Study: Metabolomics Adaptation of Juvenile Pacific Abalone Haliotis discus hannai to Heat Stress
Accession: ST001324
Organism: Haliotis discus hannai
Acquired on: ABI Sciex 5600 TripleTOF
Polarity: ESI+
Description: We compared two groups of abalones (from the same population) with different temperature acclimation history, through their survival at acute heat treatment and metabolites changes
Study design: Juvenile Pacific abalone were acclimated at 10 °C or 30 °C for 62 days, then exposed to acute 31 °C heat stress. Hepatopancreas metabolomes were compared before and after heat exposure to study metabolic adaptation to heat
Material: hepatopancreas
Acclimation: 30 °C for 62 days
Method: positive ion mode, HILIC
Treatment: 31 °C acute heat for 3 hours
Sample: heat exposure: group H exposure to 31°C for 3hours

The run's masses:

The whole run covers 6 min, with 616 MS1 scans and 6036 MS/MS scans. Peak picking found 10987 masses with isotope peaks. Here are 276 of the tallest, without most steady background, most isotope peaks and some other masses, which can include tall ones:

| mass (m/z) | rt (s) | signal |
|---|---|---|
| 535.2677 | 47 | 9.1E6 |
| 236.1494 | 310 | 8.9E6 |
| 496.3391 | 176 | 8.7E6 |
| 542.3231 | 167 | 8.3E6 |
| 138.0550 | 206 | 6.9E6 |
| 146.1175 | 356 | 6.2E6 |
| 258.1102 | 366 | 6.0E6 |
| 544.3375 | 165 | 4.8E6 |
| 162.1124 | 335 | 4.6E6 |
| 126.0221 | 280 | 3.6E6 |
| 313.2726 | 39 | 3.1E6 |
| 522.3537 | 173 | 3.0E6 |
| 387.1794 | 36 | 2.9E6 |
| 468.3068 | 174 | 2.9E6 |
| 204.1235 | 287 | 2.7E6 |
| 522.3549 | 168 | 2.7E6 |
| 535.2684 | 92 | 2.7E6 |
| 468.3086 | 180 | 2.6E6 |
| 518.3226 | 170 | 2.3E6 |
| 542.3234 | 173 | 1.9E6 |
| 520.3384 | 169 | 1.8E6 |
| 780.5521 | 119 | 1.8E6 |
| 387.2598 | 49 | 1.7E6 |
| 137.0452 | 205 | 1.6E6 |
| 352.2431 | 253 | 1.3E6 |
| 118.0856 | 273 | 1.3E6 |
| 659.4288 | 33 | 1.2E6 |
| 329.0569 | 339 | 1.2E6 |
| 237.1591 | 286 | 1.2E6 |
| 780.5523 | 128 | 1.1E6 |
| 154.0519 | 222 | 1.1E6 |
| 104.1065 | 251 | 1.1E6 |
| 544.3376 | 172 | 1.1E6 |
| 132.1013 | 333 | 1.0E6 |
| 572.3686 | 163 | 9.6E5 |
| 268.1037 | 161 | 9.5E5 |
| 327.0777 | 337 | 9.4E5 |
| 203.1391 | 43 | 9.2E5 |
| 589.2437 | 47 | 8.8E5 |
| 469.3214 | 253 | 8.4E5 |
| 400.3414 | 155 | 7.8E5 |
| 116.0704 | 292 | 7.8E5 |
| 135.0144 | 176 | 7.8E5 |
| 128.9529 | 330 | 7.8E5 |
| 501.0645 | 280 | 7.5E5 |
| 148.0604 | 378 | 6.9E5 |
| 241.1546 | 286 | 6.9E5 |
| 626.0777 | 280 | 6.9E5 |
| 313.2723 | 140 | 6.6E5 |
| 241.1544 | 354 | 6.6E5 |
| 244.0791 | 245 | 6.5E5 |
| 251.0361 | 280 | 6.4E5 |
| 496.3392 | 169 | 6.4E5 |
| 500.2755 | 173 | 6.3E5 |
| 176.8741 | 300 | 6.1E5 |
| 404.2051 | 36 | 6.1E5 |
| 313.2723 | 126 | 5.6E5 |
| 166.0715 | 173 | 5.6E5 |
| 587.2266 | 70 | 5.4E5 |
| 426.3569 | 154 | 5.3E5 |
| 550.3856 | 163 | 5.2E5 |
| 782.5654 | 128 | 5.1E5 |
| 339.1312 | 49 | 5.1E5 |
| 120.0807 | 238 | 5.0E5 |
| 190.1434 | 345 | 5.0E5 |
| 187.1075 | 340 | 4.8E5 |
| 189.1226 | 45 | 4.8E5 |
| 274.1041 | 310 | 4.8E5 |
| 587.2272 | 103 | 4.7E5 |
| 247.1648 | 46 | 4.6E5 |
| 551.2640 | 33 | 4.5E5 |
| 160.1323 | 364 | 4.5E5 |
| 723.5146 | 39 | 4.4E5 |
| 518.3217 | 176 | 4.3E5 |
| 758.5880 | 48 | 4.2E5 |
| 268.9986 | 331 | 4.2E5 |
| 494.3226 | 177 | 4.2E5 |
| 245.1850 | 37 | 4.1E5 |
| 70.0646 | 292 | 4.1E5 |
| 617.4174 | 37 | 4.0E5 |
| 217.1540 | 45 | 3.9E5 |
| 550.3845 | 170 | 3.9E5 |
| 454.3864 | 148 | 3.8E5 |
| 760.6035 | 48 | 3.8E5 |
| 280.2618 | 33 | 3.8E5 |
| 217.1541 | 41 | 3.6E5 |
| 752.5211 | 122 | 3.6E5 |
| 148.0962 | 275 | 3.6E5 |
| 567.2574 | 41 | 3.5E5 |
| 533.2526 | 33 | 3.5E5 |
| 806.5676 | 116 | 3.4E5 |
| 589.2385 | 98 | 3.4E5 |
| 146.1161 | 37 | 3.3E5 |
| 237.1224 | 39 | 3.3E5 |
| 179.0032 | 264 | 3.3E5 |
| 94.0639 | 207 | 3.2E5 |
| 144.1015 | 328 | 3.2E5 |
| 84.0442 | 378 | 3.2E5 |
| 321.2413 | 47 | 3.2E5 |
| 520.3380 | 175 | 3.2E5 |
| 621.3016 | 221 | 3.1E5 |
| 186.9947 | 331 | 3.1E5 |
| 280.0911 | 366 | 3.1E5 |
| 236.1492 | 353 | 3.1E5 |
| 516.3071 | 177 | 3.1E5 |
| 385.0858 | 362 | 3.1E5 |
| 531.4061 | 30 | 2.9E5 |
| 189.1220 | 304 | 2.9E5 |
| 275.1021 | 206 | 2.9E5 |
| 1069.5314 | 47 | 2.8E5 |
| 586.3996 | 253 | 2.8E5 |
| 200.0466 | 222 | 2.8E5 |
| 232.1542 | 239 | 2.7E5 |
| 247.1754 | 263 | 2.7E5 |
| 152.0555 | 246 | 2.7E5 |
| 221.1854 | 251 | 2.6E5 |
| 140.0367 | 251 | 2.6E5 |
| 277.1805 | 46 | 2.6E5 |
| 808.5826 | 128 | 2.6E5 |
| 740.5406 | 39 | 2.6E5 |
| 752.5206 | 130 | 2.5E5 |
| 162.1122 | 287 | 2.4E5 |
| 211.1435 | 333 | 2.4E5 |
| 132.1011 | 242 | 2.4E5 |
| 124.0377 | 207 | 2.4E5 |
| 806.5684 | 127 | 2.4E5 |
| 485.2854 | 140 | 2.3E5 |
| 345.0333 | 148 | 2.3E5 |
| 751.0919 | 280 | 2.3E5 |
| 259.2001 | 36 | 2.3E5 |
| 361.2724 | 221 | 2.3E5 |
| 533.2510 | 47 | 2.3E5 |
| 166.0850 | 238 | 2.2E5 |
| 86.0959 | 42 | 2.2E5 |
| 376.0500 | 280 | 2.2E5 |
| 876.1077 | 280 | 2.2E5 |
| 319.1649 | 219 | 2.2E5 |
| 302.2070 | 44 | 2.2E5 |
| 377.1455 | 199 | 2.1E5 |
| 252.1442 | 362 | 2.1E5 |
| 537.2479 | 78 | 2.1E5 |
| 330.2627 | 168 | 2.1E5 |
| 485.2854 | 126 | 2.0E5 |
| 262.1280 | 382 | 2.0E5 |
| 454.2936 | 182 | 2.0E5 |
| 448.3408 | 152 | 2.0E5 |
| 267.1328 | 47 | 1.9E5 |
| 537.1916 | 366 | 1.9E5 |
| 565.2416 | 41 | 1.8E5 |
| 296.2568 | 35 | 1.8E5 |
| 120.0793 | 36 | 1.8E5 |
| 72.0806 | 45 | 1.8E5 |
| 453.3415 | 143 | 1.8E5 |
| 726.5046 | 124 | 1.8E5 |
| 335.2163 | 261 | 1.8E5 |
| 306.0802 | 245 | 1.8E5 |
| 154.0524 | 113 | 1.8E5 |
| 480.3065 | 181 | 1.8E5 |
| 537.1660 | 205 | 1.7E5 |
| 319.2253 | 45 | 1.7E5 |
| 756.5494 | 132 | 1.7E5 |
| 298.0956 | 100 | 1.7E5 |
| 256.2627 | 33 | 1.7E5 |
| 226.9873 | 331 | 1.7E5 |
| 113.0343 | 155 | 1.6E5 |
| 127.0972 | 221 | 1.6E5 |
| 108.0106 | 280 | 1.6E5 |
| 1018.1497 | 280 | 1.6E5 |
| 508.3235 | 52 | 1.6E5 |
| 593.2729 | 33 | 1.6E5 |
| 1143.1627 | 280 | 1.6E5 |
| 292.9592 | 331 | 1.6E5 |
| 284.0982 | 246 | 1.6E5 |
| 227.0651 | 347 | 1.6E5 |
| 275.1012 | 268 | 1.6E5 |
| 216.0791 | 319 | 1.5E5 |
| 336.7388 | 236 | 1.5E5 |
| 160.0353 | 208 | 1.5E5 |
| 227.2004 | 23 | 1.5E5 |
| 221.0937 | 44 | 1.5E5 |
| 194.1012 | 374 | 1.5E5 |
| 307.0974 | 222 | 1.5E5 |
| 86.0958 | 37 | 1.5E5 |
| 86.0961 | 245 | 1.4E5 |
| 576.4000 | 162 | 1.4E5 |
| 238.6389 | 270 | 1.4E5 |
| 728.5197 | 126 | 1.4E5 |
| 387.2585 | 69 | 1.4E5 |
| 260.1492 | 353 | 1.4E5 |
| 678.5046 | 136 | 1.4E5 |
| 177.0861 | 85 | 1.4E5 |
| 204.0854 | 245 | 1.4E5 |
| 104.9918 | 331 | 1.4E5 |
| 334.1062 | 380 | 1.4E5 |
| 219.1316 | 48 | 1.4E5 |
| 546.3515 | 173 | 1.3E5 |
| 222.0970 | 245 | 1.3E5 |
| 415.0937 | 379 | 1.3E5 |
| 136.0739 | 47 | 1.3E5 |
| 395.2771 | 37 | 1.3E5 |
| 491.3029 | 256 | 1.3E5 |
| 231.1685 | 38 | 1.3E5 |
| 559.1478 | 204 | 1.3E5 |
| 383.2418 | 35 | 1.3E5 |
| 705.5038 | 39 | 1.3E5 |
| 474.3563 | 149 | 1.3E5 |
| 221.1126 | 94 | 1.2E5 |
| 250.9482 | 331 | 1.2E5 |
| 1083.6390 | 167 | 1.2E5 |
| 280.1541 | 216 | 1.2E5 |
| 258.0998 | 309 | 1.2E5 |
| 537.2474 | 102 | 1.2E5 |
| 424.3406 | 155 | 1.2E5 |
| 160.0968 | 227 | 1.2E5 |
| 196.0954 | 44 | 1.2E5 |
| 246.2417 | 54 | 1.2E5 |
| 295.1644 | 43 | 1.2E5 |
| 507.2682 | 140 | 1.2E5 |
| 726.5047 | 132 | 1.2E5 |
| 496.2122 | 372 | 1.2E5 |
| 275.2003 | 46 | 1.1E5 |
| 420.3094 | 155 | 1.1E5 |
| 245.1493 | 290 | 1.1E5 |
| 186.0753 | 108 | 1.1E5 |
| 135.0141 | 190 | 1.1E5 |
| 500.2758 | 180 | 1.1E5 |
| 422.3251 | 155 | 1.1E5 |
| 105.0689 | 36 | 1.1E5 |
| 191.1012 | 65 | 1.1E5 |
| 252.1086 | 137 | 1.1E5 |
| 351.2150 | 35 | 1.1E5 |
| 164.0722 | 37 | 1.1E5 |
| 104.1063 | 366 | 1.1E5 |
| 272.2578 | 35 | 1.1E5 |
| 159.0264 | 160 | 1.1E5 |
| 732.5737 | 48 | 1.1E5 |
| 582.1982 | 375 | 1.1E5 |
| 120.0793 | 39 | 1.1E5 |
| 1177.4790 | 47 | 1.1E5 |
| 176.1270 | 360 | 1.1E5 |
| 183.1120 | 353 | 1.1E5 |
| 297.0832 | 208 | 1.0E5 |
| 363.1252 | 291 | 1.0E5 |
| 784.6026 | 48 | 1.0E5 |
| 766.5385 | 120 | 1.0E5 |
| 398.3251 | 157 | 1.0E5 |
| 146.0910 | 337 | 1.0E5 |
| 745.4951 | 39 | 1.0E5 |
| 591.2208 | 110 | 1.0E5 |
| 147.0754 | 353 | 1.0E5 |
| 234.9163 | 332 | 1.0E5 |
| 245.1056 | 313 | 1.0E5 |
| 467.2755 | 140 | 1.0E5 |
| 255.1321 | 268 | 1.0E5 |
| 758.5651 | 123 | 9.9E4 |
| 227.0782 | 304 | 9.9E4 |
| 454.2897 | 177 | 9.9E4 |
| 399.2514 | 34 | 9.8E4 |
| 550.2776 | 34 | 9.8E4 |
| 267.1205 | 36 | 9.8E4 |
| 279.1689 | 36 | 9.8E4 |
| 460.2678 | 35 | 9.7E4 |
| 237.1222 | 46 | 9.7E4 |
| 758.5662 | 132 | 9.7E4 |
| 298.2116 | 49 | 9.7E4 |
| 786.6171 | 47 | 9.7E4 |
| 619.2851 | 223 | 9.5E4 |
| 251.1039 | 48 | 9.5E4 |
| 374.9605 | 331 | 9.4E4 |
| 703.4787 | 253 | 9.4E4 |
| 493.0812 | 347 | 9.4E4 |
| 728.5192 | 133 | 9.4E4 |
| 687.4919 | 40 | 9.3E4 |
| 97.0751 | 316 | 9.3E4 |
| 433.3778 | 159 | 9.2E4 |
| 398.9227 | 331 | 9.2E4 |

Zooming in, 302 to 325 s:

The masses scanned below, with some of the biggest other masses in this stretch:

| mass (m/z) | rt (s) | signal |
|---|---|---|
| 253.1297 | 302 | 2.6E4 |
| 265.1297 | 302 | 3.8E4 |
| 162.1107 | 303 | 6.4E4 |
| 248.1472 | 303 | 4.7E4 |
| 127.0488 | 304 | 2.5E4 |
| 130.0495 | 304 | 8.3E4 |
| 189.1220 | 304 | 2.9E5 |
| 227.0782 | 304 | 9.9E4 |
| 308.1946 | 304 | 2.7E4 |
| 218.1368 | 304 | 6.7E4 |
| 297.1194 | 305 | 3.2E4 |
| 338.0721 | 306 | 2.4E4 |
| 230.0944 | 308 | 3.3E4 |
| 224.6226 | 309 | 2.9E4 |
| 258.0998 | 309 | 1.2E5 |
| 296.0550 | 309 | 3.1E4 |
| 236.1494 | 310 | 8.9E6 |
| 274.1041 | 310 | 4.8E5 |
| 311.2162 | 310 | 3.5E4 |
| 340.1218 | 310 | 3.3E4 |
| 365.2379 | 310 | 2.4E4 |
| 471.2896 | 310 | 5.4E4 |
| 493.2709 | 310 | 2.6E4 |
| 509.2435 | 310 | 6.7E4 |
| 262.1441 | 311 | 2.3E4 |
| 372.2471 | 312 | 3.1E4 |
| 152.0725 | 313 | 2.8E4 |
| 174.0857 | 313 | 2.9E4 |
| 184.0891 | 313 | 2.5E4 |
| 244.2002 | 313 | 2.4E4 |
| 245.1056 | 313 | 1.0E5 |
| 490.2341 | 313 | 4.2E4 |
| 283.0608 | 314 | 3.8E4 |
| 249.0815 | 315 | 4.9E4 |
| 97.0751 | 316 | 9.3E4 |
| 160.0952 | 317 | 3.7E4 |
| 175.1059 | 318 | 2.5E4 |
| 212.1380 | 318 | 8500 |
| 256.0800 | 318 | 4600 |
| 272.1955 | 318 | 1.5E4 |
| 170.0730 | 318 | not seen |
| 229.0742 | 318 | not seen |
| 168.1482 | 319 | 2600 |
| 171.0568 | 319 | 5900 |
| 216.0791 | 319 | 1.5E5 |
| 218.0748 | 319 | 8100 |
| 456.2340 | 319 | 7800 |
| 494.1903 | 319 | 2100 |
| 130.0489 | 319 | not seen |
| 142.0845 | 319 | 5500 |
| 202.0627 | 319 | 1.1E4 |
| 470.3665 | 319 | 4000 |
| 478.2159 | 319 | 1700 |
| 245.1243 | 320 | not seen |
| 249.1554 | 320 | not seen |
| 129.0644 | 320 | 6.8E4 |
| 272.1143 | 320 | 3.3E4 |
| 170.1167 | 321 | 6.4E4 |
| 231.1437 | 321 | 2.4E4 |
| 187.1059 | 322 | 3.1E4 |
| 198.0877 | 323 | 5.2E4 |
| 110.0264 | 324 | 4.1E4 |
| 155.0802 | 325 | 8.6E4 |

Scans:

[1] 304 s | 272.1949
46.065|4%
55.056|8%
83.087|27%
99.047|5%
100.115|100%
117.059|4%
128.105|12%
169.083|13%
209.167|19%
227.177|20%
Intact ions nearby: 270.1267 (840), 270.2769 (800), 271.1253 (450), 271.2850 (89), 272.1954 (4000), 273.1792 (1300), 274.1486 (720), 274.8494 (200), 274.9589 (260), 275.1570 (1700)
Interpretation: Precursor loses CH3NO to 227.177. No confident formula. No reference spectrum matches.

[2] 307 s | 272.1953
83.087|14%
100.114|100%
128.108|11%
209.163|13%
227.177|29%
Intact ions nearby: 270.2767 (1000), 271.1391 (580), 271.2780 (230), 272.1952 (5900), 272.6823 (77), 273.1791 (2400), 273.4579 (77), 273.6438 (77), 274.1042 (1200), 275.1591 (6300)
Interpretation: Precursor loses CH3NO to 227.177. No confident formula. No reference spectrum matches.

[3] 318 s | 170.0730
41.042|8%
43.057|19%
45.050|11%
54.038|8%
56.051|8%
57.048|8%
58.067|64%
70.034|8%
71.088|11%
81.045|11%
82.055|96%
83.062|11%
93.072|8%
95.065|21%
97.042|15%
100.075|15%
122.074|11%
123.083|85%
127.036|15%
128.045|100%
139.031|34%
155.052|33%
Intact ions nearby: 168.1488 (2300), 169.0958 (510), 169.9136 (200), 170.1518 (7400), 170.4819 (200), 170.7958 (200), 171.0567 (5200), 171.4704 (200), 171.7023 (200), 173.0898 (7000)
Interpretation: Precursor loses CH5N to 139.031. By mass alone: 93.072 C7H9+, 58.067 C3H8N+. No confident formula. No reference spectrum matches.

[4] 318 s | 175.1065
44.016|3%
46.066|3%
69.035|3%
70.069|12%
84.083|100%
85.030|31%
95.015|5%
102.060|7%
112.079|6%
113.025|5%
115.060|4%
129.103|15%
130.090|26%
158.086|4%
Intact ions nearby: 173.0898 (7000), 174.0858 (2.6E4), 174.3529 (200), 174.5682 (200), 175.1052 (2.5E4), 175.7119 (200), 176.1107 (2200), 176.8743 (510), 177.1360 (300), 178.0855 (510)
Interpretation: Likely formula C7H14N2O3 ([M+H]+, ion C7H15N2O3+). Confidence 0.83.
Fragment ions:
- m/z 84.083 C5H10N+ (C2H5NO3 lost)
- m/z 85.030 C4H5O2+ (C3H10N2O lost)
- m/z 129.103 C6H13N2O+ (CH2O2 lost)

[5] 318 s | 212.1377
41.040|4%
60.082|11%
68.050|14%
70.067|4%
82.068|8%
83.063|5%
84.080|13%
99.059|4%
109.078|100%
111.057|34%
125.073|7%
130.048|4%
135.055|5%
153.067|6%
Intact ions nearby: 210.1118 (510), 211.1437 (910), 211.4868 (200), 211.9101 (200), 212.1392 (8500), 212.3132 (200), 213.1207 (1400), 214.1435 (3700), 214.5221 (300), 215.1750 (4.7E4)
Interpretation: Ion formula probably C10H18N3O2+. The call may need more than this one scan. Confidence 0.54.
Fragment ions:
- m/z 60.082 C3H10N+ (C7H8N2O2 lost)
- m/z 68.050 C4H6N+ (C6H12N2O2 lost)
- m/z 84.080 C5H10N+ (C5H8N2O2 lost)
- m/z 109.078 C6H9N2+ (C4H9NO2 lost)
- m/z 111.057 C5H7N2O+ (C5H11NO lost)
- m/z 125.073 C6H9N2O+ (C4H9NO lost)
- m/z 135.055 C7H7N2O+
- m/z 153.067 C7H9N2O2+ (C3H9N lost)

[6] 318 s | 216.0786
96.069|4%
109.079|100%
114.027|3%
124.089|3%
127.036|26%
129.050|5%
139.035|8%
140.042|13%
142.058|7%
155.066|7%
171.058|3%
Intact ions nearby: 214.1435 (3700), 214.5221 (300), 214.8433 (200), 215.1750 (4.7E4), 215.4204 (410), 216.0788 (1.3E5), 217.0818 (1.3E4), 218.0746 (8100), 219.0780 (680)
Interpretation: Likely formula C8H13N3O2S ([M+H]+, ion C8H14N3O2S+). Much of the strong signal is not assigned to this ion.

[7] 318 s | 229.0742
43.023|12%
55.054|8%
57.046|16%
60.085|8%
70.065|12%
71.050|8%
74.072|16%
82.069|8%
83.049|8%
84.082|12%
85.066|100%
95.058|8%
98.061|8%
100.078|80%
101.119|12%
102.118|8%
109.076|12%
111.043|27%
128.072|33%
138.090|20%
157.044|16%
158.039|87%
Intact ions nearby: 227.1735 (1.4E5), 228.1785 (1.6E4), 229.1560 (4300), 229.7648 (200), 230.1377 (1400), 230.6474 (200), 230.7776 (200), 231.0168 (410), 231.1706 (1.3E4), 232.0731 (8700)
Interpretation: By mass alone: 100.078 C5H10NO+, 84.082 C5H10N+, 74.072 C2H8N3+, 70.065 C4H8N+, 57.046 C2H5N2+, 55.054 C4H7+. Ranked ion formulas (unconfirmed): C8H13N4O2S+ 0.27. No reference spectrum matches.

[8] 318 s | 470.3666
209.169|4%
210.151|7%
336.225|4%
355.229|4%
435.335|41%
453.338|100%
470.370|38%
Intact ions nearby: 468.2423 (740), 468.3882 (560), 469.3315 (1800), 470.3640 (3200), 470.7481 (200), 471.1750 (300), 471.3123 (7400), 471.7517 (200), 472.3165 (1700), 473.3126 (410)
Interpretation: Likely formula C24H44N4O4 ([M+NH4]+, ion C24H48N5O4+).

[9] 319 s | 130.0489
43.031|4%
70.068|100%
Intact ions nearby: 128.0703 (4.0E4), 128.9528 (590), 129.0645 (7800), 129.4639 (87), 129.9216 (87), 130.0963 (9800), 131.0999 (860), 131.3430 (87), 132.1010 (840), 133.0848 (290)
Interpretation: Ion formula probably C5H8NO3+. Much of the strong signal is not assigned to this ion.

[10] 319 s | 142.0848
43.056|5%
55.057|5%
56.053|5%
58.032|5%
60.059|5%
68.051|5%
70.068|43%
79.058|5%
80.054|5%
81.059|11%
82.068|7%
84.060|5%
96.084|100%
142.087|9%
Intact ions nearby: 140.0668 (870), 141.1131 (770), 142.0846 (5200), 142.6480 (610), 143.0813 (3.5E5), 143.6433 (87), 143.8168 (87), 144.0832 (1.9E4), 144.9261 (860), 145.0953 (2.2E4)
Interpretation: Ion formula probably C7H12NO2+. Much of the strong signal is not assigned to this ion.

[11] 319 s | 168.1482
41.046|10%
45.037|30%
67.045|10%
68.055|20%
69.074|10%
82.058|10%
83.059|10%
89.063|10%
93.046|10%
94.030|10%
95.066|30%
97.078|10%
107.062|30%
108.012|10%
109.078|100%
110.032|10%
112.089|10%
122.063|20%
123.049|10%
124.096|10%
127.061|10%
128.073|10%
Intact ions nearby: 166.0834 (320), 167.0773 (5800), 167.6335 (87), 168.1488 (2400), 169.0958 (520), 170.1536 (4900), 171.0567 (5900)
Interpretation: No confident formula. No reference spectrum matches.

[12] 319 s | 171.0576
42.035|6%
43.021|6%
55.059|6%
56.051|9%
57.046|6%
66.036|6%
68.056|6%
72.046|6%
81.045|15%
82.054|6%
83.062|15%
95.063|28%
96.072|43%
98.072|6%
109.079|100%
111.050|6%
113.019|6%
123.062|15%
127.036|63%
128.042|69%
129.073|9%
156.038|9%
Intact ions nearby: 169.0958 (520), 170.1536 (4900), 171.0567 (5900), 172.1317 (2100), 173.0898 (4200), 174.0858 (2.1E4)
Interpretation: No confident formula. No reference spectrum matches.

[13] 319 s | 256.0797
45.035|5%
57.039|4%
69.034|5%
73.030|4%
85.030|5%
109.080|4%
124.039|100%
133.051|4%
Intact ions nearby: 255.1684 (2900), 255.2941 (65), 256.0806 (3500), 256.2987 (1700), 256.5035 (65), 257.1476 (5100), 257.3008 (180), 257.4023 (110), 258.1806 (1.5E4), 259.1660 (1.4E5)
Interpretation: Ion formula probably C11H14NO6+. Confidence 0.68.
Fragment ions:
- m/z 69.034 C4H5O+ (C7H9NO5 lost)
- m/z 73.030 C3H5O2+ (C8H9NO4 lost)
- m/z 85.030 C4H5O2+ (C7H9NO4 lost)
- m/z 124.039 C6H6NO2+ (C5H8O4 lost)
- m/z 133.051 C5H9O4+ (C6H5NO2 lost)
Chance of each structure for C11H13NO6 [M+H]+:
- ribosylnicotinic acid, O=C([O-])c1ccc[n+](C2OC(CO)C(O)C2O)c1 (0.47)
- O=C([O-])c1ccc[n+](C2OCC(O)C(O)C2O)c1 (0.04)
- O=Cc1ccc(=O)n(C2OC(CO)C(O)C2O)c1 (0.03)
- not listed (0.46)

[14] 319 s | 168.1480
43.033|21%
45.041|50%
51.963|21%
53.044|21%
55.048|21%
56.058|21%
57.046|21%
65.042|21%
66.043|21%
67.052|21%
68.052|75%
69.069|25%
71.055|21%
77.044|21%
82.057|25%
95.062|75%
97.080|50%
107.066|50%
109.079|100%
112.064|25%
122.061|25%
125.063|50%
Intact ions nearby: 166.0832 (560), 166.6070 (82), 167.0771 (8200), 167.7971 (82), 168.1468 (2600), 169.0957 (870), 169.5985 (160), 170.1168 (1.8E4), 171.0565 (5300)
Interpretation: By mass alone: 69.069 C5H9+. No confident formula. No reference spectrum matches.

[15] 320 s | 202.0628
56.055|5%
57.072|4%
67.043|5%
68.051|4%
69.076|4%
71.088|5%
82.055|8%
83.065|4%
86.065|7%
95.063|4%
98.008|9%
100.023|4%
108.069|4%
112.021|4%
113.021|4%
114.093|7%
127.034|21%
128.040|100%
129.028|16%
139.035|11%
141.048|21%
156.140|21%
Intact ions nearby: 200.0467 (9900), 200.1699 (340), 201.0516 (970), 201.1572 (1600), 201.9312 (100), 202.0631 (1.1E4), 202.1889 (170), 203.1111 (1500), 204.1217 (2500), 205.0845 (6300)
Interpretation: Ion formula probably C7H12N3O2S+. The call may need more than this one scan. Confidence 0.62.
Fragment ions:
- m/z 68.051 C4H6N+ (C3H6N2O2S lost)
- m/z 98.008 C4H4NS+ (C3H8N2O2 lost)
- m/z 100.023 C4H6NS+ (C3H6N2O2 lost)
- m/z 114.093 C6H12NO+ (CN2OS lost)
- m/z 127.034 C5H7N2S+ (C2H5NO2 lost)
- m/z 139.035 C6H7N2S+ (CH5NO2 lost)
- m/z 141.048 C6H9N2S+ (CH3NO2 lost)
Chance of each structure for C7H11N3O2S [M+H]+:
- Ovothiol A, Cn1cnc(S)c1CC(N)C(=O)O (0.29)
- Cn1cnc(CC(N)C(=O)O)c1S (0.05)
- Cn1c(CC(N)C(=O)O)c[nH]c1=S (0.03)
- not listed (0.63)

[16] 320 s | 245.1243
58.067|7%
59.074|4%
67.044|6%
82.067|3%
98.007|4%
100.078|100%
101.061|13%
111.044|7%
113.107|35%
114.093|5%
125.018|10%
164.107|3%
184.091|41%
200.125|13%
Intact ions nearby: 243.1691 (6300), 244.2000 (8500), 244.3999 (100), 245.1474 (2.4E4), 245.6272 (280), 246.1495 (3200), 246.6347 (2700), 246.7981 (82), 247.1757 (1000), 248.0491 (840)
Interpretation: By mass alone: 113.107 C6H13N2+, 100.078 C5H10NO+, 58.067 C3H8N+. No confident formula. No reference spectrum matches.

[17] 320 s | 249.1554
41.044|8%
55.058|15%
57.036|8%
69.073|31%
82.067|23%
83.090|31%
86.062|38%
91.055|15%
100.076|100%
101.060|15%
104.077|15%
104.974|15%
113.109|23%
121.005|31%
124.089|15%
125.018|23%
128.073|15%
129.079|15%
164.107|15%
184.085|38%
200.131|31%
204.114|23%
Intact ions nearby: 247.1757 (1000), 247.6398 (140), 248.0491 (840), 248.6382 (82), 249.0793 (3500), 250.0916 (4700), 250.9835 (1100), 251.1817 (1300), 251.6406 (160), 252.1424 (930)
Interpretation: By mass alone: 113.109 C6H13N2+, 86.062 C4H8NO+, 82.067 C5H8N+. No confident formula. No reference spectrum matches.

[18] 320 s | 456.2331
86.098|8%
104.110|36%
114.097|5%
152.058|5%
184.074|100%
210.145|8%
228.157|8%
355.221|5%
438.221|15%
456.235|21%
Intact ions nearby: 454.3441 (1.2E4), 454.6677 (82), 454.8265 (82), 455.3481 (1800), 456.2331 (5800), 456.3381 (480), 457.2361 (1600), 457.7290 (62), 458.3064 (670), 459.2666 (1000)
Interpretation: A weak lead: LPC 11:1;O2, C19H38NO9P, [M+H]+. Confidence 0.84.
Fragment ions:
- m/z 86.098 C5H12N+
- m/z 152.058 C4H10NO5+
- m/z 184.074 C5H15NO4P+
- m/z 456.235 C19H39NO9P+ precursor

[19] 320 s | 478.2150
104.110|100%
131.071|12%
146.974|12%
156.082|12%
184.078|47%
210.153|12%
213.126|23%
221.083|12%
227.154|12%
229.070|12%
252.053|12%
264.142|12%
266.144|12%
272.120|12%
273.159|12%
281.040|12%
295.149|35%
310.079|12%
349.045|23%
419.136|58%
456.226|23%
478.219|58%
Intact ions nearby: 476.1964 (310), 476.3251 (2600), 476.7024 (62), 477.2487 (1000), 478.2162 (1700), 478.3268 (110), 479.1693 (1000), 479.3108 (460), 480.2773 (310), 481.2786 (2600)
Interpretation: Comes out with scan 18, and the two masses fit one molecule, C19H38NO9P, as [M+H]+ there and [M+Na]+ here. The ion is then C19H38NNaO9P+.

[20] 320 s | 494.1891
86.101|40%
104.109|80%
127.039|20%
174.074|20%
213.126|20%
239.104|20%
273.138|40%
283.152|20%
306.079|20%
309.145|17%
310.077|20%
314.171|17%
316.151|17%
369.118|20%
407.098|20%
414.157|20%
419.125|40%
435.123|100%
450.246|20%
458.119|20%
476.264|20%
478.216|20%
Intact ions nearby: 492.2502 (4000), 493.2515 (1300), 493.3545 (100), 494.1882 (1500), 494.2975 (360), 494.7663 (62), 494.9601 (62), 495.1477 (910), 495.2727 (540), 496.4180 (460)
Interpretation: Elutes with scan 18, and together they fit one molecule, C19H38NO9P, as [M+H]+ there and [M+K]+ here. So this ion is probably C19H38KNO9P+.

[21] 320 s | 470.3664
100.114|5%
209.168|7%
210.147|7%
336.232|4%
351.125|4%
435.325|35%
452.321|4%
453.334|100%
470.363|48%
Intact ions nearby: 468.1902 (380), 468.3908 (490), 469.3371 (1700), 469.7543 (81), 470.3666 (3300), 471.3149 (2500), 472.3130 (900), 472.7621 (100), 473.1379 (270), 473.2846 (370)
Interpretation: Ion formula C24H48N5O4+; adduct and structure open. A better scan would help confirm this.

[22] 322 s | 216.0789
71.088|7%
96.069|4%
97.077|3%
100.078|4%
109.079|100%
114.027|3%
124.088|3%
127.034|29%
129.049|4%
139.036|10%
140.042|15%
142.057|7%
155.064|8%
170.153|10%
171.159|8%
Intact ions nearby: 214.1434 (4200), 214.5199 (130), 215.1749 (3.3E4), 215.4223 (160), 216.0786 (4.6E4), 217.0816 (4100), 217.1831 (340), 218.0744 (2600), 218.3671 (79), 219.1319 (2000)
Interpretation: Likely formula C8H13N3O2S ([M+H]+, ion C8H14N3O2S+). Much of the strong signal is not assigned to this ion.

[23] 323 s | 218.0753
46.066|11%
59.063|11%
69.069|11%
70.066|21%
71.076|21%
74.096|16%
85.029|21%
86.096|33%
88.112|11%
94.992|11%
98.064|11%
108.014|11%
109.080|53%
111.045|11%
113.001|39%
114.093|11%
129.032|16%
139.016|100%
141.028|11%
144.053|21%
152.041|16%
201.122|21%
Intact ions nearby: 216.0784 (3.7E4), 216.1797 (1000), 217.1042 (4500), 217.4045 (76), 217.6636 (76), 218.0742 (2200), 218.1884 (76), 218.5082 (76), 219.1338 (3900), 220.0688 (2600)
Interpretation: No confident formula. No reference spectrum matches.

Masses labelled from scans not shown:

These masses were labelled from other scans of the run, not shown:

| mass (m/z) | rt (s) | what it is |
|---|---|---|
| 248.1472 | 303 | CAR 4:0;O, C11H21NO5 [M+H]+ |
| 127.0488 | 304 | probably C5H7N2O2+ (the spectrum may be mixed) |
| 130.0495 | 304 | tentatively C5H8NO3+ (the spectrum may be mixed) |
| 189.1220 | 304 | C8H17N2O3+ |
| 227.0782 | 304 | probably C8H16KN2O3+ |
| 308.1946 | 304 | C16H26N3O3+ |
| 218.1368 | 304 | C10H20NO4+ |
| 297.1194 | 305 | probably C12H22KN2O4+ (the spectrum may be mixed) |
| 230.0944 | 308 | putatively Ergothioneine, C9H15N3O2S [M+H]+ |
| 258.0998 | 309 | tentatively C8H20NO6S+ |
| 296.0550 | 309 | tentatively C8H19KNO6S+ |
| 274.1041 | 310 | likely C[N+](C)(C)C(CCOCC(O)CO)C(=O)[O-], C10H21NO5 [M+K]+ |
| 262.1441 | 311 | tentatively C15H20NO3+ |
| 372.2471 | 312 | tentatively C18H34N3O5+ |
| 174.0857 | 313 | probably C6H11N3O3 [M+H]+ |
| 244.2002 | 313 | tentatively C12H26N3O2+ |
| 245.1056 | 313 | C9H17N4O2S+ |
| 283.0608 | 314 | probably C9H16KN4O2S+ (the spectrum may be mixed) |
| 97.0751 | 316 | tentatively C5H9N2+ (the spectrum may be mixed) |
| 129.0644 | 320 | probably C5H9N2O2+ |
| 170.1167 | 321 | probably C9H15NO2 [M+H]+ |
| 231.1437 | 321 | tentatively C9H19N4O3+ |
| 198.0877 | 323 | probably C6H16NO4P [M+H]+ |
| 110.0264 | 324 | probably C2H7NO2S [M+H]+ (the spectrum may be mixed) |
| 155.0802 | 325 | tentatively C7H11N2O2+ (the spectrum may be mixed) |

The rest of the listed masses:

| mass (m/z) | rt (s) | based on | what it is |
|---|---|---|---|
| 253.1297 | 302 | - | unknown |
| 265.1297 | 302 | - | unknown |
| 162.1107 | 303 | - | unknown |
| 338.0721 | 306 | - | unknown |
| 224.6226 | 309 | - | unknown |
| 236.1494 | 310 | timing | probably [M+H]+ of the molecule that gives 274.1041 (likely C[N+](C)(C)C(CCOCC(O)CO)C(=O)[O-]) |
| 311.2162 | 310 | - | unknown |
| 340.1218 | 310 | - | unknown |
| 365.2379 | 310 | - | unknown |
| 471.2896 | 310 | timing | probably [2M+H]+ of the molecule that gives 274.1041 (likely C[N+](C)(C)C(CCOCC(O)CO)C(=O)[O-]) |
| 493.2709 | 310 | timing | probably [2M+Na]+ of the molecule that gives 274.1041 (likely C[N+](C)(C)C(CCOCC(O)CO)C(=O)[O-]) |
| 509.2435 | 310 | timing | probably [2M+K]+ of the molecule that gives 274.1041 (likely C[N+](C)(C)C(CCOCC(O)CO)C(=O)[O-]) |
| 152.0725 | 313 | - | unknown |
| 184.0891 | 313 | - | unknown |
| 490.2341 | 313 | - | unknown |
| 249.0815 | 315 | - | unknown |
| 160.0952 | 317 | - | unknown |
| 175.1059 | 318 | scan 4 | probably C7H14N2O3 [M+H]+ |
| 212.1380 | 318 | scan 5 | tentatively C10H18N3O2+ |
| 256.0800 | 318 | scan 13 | tentatively C11H14NO6+ |
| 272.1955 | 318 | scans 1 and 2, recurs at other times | unknown (perhaps background, or a peak's tail) |
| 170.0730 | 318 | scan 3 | unknown |
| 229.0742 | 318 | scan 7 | unknown |
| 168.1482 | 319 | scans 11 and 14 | unknown |
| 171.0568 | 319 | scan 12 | unknown |
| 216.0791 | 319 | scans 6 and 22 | probably C8H13N3O2S [M+H]+ (the spectrum may be mixed) |
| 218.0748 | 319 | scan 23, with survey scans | probably an isotope peak of 216.0791 |
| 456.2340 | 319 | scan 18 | tentatively LPC 11:1;O2, C19H38NO9P [M+H]+ |
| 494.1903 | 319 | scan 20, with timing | probably [M+K]+ of the molecule that gives 456.2340 (tentatively LPC 11:1;O2) |
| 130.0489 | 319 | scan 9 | tentatively C5H8NO3+ (the spectrum may be mixed) (not in the survey scan, so doubtful) |
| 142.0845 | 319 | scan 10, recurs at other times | tentatively C7H12NO2+ (the spectrum may be mixed) (perhaps background, or a peak's tail) |
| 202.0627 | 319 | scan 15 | tentatively C7H12N3O2S+ |
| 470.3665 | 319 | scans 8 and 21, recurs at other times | probably C24H44N4O4 [M+NH4]+ (perhaps background, or a peak's tail) |
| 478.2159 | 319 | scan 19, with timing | probably [M+Na]+ of the molecule that gives 456.2340 (tentatively LPC 11:1;O2) |
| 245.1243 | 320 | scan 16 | unknown |
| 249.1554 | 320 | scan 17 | unknown |
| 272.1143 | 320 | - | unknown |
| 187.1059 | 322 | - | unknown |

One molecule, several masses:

- At 310 s, 5 masses probably come from one molecule, likely C[N+](C)(C)C(CCOCC(O)CO)C(=O)[O-] (C10H21NO5): 274.1041 [M+K]+, 236.1494 [M+H]+, 471.2896 [2M+H]+, 493.2709 [2M+Na]+ and 509.2435 [2M+K]+.
- At 319 s, 3 masses probably come from one molecule, tentatively LPC 11:1;O2 (C19H38NO9P): 456.2340 [M+H]+, 478.2159 [M+Na]+ and 494.1903 [M+K]+.